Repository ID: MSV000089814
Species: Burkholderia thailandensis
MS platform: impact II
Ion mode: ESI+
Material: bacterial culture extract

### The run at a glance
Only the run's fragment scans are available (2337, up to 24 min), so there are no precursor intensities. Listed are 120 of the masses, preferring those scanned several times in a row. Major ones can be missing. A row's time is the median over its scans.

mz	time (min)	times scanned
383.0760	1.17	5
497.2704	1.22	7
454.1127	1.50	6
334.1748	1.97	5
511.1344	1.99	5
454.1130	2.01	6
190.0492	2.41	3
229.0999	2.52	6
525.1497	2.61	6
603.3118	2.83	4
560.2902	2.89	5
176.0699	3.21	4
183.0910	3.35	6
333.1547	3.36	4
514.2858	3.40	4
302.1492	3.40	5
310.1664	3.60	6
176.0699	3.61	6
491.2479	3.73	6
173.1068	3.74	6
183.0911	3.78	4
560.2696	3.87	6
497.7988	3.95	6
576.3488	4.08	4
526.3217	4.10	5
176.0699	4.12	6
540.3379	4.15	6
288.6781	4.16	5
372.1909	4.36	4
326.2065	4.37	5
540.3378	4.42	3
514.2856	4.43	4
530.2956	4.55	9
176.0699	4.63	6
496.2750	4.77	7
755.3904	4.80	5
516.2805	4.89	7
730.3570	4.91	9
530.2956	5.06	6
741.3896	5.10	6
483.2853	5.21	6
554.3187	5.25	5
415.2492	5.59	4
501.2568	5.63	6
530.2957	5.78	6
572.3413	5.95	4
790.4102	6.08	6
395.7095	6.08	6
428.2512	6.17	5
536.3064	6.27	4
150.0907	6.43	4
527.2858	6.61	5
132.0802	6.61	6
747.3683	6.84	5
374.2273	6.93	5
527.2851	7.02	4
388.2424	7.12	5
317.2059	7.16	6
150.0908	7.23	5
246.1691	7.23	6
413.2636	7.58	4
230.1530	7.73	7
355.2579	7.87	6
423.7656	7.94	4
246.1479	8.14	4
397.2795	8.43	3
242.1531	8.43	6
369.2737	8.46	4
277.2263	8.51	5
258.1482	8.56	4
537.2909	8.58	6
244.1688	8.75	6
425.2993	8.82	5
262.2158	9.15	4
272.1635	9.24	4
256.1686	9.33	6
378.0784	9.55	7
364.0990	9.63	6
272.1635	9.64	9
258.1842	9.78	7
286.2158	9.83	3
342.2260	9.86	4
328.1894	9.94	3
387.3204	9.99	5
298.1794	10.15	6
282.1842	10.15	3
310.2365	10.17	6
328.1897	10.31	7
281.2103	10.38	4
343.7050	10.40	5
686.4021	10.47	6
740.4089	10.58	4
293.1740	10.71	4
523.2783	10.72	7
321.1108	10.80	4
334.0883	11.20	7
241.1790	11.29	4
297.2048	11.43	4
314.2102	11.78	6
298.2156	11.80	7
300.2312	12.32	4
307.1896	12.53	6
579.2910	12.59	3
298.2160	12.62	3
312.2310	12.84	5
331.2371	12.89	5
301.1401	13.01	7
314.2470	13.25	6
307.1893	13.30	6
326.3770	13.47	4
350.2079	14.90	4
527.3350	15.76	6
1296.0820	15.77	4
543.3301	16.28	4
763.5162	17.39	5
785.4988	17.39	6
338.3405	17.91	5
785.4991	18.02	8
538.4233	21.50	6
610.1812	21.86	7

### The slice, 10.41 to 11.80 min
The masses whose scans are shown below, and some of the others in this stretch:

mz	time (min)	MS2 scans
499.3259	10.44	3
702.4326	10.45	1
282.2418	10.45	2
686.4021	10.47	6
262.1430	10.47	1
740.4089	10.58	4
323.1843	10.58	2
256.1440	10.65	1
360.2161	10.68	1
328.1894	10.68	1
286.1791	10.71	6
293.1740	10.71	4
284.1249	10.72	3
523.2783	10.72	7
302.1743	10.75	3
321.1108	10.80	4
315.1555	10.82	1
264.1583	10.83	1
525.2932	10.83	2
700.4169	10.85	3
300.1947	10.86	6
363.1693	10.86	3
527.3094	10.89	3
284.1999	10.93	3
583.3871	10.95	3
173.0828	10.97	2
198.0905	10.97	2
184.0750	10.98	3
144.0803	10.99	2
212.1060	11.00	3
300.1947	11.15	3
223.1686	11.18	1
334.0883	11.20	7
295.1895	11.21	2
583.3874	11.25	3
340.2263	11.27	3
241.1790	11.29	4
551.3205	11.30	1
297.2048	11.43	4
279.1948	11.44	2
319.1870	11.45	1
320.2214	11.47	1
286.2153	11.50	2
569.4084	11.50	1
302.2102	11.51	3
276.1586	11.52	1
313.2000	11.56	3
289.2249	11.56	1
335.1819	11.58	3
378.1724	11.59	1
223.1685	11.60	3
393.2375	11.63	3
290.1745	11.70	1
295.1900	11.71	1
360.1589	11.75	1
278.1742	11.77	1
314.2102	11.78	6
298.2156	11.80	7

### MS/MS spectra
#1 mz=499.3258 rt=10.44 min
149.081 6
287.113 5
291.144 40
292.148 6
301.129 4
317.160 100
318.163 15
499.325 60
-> Fragments with one fitting formula: 149.081 C7H9N4+. Formula candidates: C28H43N4O4+ 0.09. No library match.

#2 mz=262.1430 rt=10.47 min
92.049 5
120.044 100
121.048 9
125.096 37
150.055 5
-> Peaks explained: 150.055 C8H8NO2+, 125.096 C8H13O+, 120.044 C7H6NO+, 92.049 C6H6N+. Ion C15H20NO3+, likely [M+H]+ of C15H19NO3; structure open. Estimated probability 0.86. Likely class: Benzene and substituted derivatives.

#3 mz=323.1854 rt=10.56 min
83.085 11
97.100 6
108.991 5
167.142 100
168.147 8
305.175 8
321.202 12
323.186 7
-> Ion C18H27O5+, likely [M+H]+ of C18H26O5; structure open. Estimated probability 0.83.

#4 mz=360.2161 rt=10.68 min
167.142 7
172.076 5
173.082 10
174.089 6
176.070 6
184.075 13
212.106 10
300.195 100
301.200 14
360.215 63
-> Fragment formulas: 300.195 C19H26NO2+, 212.106 C14H14NO+, 184.075 C12H10NO+. Precursor ion composition C21H30NO4+; no structure assigned.

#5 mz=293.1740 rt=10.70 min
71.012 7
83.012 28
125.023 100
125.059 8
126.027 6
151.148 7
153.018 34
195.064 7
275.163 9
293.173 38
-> Assigned product ions: 275.163 C17H23O3+, 153.018 C7H5O4+, 151.148 C11H19+, 125.059 C7H9O2+, 125.023 C6H5O3+, 83.012 C4H3O2+. Ion formula C17H25O4+; adduct and structure open. Estimated probability 0.99.

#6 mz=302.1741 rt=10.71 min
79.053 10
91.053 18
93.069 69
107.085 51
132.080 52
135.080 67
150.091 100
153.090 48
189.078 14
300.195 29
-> Ion C18H24NO3+, likely [M+H]+ of C18H23NO3; structure open. Estimated probability 0.77.

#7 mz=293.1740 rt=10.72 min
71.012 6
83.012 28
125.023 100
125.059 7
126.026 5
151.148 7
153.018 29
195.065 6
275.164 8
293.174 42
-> Fragment formulas: 153.018 C7H5O4+, 125.023 C6H5O3+, 83.012 C4H3O2+. Ion formula C17H25O4+; adduct and structure open. Estimated probability 0.99.

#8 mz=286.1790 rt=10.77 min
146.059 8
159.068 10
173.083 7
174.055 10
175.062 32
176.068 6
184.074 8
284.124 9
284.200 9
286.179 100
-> Fragment formulas: 174.055 C10H8NO2+, 146.059 C9H8NO+. Ion C18H24NO2+, likely [M+H]+ of C18H23NO2; structure open. Estimated probability 0.98. Likely class: Quinolines and derivatives.
Chance of each structure for C18H23NO2 [M+H]+: 0.40 1-hydroxy-2-(non-1-en-1-yl)quinolin-4-one, CCCCCCCC=Cc1cc(=O)c2ccccc2n1O | 0.18 1-hydroxy-3-methyl-2-[(E)-oct-2-enyl]quinolin-4-one, CCCCCC=CCc1c(C)c(=O)c2ccccc2n1O | 0.42 none of these

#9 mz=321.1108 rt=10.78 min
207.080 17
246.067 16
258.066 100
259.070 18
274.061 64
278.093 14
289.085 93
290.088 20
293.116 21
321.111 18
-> Assigned product ions: 289.085 C19H13O3+, 207.080 C15H11O+. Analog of Terphenyllin (COc1cc(-c2ccc(O)cc2)c(OC)c(O)c1-c1ccc(O)cc1); mass difference -18.0106, -H2O. That gives C20H17O4+. The link is tentative.

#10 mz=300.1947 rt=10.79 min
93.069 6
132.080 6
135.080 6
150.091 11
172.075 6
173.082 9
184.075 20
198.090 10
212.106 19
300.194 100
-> Assigned ions: 212.106 C14H14NO+, 184.075 C12H10NO+. [M+H]+ of C19H25NO2; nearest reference c12ccccc1c(O)c(C)c(CC=CCCCCCC)[n+]2[O-], or a close isomer.

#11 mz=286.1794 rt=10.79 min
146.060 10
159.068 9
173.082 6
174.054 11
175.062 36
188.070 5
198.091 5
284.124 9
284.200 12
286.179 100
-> Fragments: 174.054 C10H8NO2+, 146.060 C9H8NO+. Ion C18H24NO2+, likely [M+H]+ of C18H23NO2; structure open. Estimated probability 0.98. Likely class: Quinolines and derivatives.
Chance of each structure for C18H23NO2 [M+H]+: 0.40 1-hydroxy-2-(non-1-en-1-yl)quinolin-4-one, CCCCCCCC=Cc1cc(=O)c2ccccc2n1O | 0.18 1-hydroxy-3-methyl-2-[(E)-oct-2-enyl]quinolin-4-one, CCCCCC=CCc1c(C)c(=O)c2ccccc2n1O | 0.42 none of these

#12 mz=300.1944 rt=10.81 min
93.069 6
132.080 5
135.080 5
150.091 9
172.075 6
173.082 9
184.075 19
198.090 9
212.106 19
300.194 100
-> Assigned product ions: 212.106 C14H14NO+, 198.090 C13H12NO+. Level 3: C19H25NO2 | [M+H]+ | CCCCCCC=CCc1c(C)c(O)c2ccccc2[n+]1[O-] or isomer

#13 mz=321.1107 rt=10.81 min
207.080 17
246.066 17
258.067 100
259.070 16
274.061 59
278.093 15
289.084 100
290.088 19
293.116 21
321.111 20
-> Assigned product ions: 293.116 C19H17O3+, 289.084 C19H13O3+, 207.080 C15H11O+. Ion formula C20H17O4+; adduct and structure open. Estimated probability 1.00.

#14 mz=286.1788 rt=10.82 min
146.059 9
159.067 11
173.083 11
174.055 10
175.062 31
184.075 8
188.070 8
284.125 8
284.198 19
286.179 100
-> Assigned ions: 188.070 C11H10NO2+, 184.075 C12H10NO+, 174.055 C10H8NO2+, 146.059 C9H8NO+. Ion C18H24NO2+, likely [M+H]+ of C18H23NO2; structure open. Estimated probability 0.98. Likely class: Quinolines and derivatives.
Chance of each structure for C18H23NO2 [M+H]+: 0.40 1-hydroxy-2-(non-1-en-1-yl)quinolin-4-one, CCCCCCCC=Cc1cc(=O)c2ccccc2n1O | 0.18 1-hydroxy-3-methyl-2-[(E)-oct-2-enyl]quinolin-4-one, CCCCCC=CCc1c(C)c(=O)c2ccccc2n1O | 0.42 none of these

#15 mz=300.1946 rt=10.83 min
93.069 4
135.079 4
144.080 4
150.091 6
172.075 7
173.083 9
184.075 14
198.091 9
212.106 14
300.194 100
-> Fragment formulas: 212.106 C14H14NO+, 184.075 C12H10NO+. [M+H]+ of C19H25NO2; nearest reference C(=CCCCCCC)Cc1c(C)c(O)c2ccccc2[n+]1[O-], or a close isomer.

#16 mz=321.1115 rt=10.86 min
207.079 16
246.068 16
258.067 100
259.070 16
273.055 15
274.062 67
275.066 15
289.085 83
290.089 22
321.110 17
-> Ion C20H17O4+, likely [M+H]+ of C20H16O4; structure open. Estimated probability 0.96.
Chance of each structure for C20H16O4 [M+H]+: 0.13 Betulinan A, COC1=C(c2ccccc2)C(=O)C(OC)=C(c2ccccc2)C1=O | 0.04 COC12OC1(OC)C1OC1c1c2c2ccccc2c2ccccc12 | 0.83 none of these

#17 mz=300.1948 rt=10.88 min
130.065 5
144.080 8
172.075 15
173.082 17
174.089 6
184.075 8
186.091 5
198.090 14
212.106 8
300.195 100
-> Fragments: 198.090 C13H12NO+, 184.075 C12H10NO+, 172.075 C11H10NO+. [M+H]+ of C19H25NO2; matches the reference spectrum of CCCCCCC=CCc1c(C)c(O)c2ccccc2[n+]1[O-].

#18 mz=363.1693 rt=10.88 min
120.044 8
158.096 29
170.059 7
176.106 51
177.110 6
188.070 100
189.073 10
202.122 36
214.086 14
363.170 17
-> Ion C22H23N2O3+, likely [M+H]+ of C22H22N2O3; structure open. Estimated probability 0.87.

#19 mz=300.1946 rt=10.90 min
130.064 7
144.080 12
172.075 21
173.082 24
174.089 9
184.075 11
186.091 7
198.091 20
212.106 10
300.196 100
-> Assigned product ions: 198.091 C13H12NO+, 184.075 C12H10NO+, 172.075 C11H10NO+, 144.080 C10H10N+. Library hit: CCCCCCC=CCc1c(C)c(O)c2ccccc2[n+]1[O-]; C19H25NO2; [M+H]+.

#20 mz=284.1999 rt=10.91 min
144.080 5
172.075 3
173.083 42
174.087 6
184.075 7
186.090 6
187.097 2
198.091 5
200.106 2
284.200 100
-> Fragments: 186.090 C12H12NO+, 184.075 C12H10NO+. Ion formula C19H26NO+; adduct and structure open. Estimated probability 1.00. Likely class: Quinolines and derivatives.

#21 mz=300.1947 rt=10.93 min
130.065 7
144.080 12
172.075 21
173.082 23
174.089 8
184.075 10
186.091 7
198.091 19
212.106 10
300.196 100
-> Fragments: 198.091 C13H12NO+, 172.075 C11H10NO+, 144.080 C10H10N+. [M+H]+ of C19H25NO2; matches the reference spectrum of CCCCCCC=CCc1c(C)c(O)c2ccccc2[n+]1[O-].

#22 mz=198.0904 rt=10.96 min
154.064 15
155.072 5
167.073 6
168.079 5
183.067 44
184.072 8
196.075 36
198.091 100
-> Ion formula C13H12NO+; adduct and structure open. Estimated probability 1.00.

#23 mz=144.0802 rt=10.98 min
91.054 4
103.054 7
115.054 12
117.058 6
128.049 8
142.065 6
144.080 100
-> Assigned ions: 128.049 C9H6N+, 115.054 C9H7+, 103.054 C8H7+. Ion formula C10H10N+; adduct and structure open. Estimated probability 1.00.

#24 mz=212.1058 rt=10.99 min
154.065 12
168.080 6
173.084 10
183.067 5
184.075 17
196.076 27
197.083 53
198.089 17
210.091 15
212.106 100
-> Losses from the precursor: C2H4 to 184.075. Formula candidates: C14H14NO+ 0.88. If right, neutral C14H13NO, [M+H]+. Assuming C14H14NO+: fragment formulas: 196.076 C13H10NO+, 184.075 C12H10NO+. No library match.

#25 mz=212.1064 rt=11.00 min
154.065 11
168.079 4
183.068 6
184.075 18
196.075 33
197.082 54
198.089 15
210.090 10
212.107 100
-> Assigned product ions: 196.075 C13H10NO+, 184.075 C12H10NO+. Formula C14H13NO ([M+H]+), rings plus double bonds: 9. No structure assigned.

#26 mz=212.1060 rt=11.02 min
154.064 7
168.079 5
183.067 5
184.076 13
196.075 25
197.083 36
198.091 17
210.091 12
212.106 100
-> Peaks explained: 198.091 C13H12NO+, 196.075 C13H10NO+, 154.064 C11H8N+. Formula C14H13NO ([M+H]+), rings plus double bonds: 9. No structure assigned.

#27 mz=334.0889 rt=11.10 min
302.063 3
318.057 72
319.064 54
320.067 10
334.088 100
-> Assigned product ions: 318.057 C19H12NO2S+, 302.063 C19H12NOS+. Ion C20H16NO2S+, likely [M+H]+ of C20H15NO2S; structure open. Estimated probability 0.97.

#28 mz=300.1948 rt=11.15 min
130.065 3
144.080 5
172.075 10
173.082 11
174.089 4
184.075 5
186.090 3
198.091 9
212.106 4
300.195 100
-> Assigned product ions: 198.091 C13H12NO+, 172.075 C11H10NO+, 144.080 C10H10N+. Level 2: C19H25NO2 | [M+H]+ | CCCCCCC=CCc1c(C)c(O)c2ccccc2[n+]1[O-]

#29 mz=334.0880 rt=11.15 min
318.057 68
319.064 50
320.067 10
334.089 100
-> Ion C20H16NO2S+, likely [M+H]+ of C20H15NO2S; structure open. Estimated probability 0.97.

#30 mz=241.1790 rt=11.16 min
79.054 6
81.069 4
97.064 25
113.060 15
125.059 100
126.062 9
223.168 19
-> Peaks explained: 223.168 C14H23O2+, 125.059 C7H9O2+, 97.064 C6H9O+. Ion formula C14H25O3+; adduct and structure open. Estimated probability 1.00.

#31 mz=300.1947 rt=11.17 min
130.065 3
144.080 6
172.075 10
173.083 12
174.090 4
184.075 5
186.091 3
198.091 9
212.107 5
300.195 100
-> Fragments: 212.107 C14H14NO+, 198.091 C13H12NO+, 184.075 C12H10NO+, 174.090 C11H12NO+, 172.075 C11H10NO+, 144.080 C10H10N+. C19H25NO2, [M+H]+, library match (level 2). SMILES CCCCCCC=CCc1c(C)c(O)c2ccccc2[n+]1[O-]

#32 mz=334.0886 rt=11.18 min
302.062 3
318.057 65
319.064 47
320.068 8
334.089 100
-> Fragments: 318.057 C19H12NO2S+, 302.062 C19H12NOS+. Ion C20H16NO2S+, likely [M+H]+ of C20H15NO2S; structure open. Estimated probability 0.97.

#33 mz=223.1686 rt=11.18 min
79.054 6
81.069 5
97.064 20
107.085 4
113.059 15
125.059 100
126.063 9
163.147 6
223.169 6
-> Peaks explained: 125.059 C7H9O2+, 113.059 C6H9O2+, 97.064 C6H9O+. Ion formula C14H23O2+; adduct and structure open. Estimated probability 1.00.

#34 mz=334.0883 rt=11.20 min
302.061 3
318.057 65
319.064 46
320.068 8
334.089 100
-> Fragments: 318.057 C19H12NO2S+, 302.061 C19H12NOS+. Ion C20H16NO2S+, likely [M+H]+ of C20H15NO2S; structure open. Estimated probability 0.97.

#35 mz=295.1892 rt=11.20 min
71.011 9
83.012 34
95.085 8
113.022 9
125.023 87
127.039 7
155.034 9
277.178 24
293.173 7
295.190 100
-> Assigned product ions: 277.178 C17H25O3+, 155.034 C7H7O4+, 125.023 C6H5O3+, 83.012 C4H3O2+. Ion C17H27O4+, likely [M+H]+ of C17H26O4; structure open. Estimated probability 0.94.

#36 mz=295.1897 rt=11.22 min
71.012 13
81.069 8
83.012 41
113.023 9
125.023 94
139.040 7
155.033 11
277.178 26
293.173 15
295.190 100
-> Fragments: 277.178 C17H25O3+, 125.023 C6H5O3+, 83.012 C4H3O2+. Ion C17H27O4+, likely [M+H]+ of C17H26O4; structure open. Estimated probability 0.94.

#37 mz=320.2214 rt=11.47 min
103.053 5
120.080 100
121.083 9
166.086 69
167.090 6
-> Characteristic ions: 120.080 phenylalanine immonium. [M+H]+, C19H29NO3, CCCCCCCCCC(=O)NC(Cc1ccccc1)C(=O)O, Phe-C10:0 [level 2]

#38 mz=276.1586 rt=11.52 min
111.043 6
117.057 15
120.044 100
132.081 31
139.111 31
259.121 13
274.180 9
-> Assigned ions: 139.111 C9H15O+, 132.081 C9H10N+, 120.044 C7H6NO+, 111.043 C6H7O2+. Best ion formula, uncertain: C16H22NO3+. Estimated probability 0.51.

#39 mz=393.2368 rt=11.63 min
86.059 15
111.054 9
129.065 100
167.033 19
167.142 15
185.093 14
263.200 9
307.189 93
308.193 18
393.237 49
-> Fragment formulas: 307.189 C18H27O4+, 167.033 C8H7O4+, 129.065 C5H9N2O2+, 86.059 C4H8NO+. Best ion formula, uncertain: C21H33N2O5+. Estimated probability 0.51.

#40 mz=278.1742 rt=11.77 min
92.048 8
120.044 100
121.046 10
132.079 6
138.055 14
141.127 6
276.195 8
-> Assigned product ions: 138.055 C7H8NO2+, 132.079 C9H10N+, 120.044 C7H6NO+, 92.048 C6H6N+. Ion C16H24NO3+, likely [M+H]+ of C16H23NO3; structure open. Estimated probability 0.99. Likely class: Benzene and substituted derivatives.
Chance of each structure for C16H23NO3 [M+H]+: 0.13 2-(nonanoylamino)benzoic acid, CCCCCCCCC(=O)Nc1ccccc1C(=O)O (in silico) | 0.87 none of these

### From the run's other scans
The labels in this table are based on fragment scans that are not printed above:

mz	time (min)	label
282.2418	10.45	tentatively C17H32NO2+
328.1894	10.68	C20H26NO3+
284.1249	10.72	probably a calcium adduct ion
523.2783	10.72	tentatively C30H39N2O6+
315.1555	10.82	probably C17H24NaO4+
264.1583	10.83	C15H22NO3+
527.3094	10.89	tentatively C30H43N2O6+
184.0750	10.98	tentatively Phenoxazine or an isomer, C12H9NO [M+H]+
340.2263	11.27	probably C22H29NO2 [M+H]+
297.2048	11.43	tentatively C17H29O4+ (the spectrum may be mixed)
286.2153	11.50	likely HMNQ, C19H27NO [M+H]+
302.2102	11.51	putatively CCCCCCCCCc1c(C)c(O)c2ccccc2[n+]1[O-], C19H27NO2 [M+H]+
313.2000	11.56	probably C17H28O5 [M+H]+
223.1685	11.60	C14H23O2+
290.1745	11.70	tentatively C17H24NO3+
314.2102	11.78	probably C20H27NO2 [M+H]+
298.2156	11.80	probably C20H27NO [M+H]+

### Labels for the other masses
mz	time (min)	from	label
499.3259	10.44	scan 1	unknown
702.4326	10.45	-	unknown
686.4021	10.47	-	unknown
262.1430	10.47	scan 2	probably C15H19NO3 [M+H]+
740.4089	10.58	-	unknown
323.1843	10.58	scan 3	probably C18H26O5 [M+H]+
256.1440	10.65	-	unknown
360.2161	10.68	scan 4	C21H30NO4+
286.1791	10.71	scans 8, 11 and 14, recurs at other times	probably C18H23NO2 [M+H]+ (perhaps background, or a peak's tail)
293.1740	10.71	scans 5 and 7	C17H25O4+
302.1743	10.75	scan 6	probably C18H23NO3 [M+H]+
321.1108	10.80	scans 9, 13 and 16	probably C20H16O4 [M+H]+
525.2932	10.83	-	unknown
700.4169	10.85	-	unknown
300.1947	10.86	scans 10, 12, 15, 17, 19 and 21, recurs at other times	putatively CCCCCCC=CCc1c(C)c(O)c2ccccc2[n+]1[O-], C19H25NO2 [M+H]+ (perhaps background, or a peak's tail)
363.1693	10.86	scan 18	probably C22H22N2O3 [M+H]+
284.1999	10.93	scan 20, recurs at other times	C19H26NO+ (perhaps background, or a peak's tail)
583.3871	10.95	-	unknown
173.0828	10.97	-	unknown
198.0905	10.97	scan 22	C13H12NO+
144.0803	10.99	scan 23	C10H10N+
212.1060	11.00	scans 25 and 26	probably C14H13NO [M+H]+
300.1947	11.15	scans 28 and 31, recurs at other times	putatively CCCCCCC=CCc1c(C)c(O)c2ccccc2[n+]1[O-], C19H25NO2 [M+H]+ (perhaps background, or a peak's tail)
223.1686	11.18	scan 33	C14H23O2+
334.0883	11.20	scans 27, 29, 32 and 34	probably C20H15NO2S [M+H]+
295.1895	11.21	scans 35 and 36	probably C17H26O4 [M+H]+
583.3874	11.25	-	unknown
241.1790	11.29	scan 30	C14H25O3+
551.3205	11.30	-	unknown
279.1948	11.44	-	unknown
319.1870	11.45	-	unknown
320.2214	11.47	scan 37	putatively Phe-C10:0, C19H29NO3 [M+H]+
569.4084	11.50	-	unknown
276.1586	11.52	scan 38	tentatively C16H22NO3+
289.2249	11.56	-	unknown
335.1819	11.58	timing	probably [M+Na]+ of the molecule that gives 313.2000 (C17H28O5)
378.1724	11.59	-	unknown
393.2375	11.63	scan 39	tentatively C21H33N2O5+
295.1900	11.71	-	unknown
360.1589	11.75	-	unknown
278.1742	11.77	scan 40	probably C16H23NO3 [M+H]+

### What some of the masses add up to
- At 11.56 min, 2 masses probably come from one molecule, C17H28O5: 313.2000 [M+H]+ and 335.1819 [M+Na]+.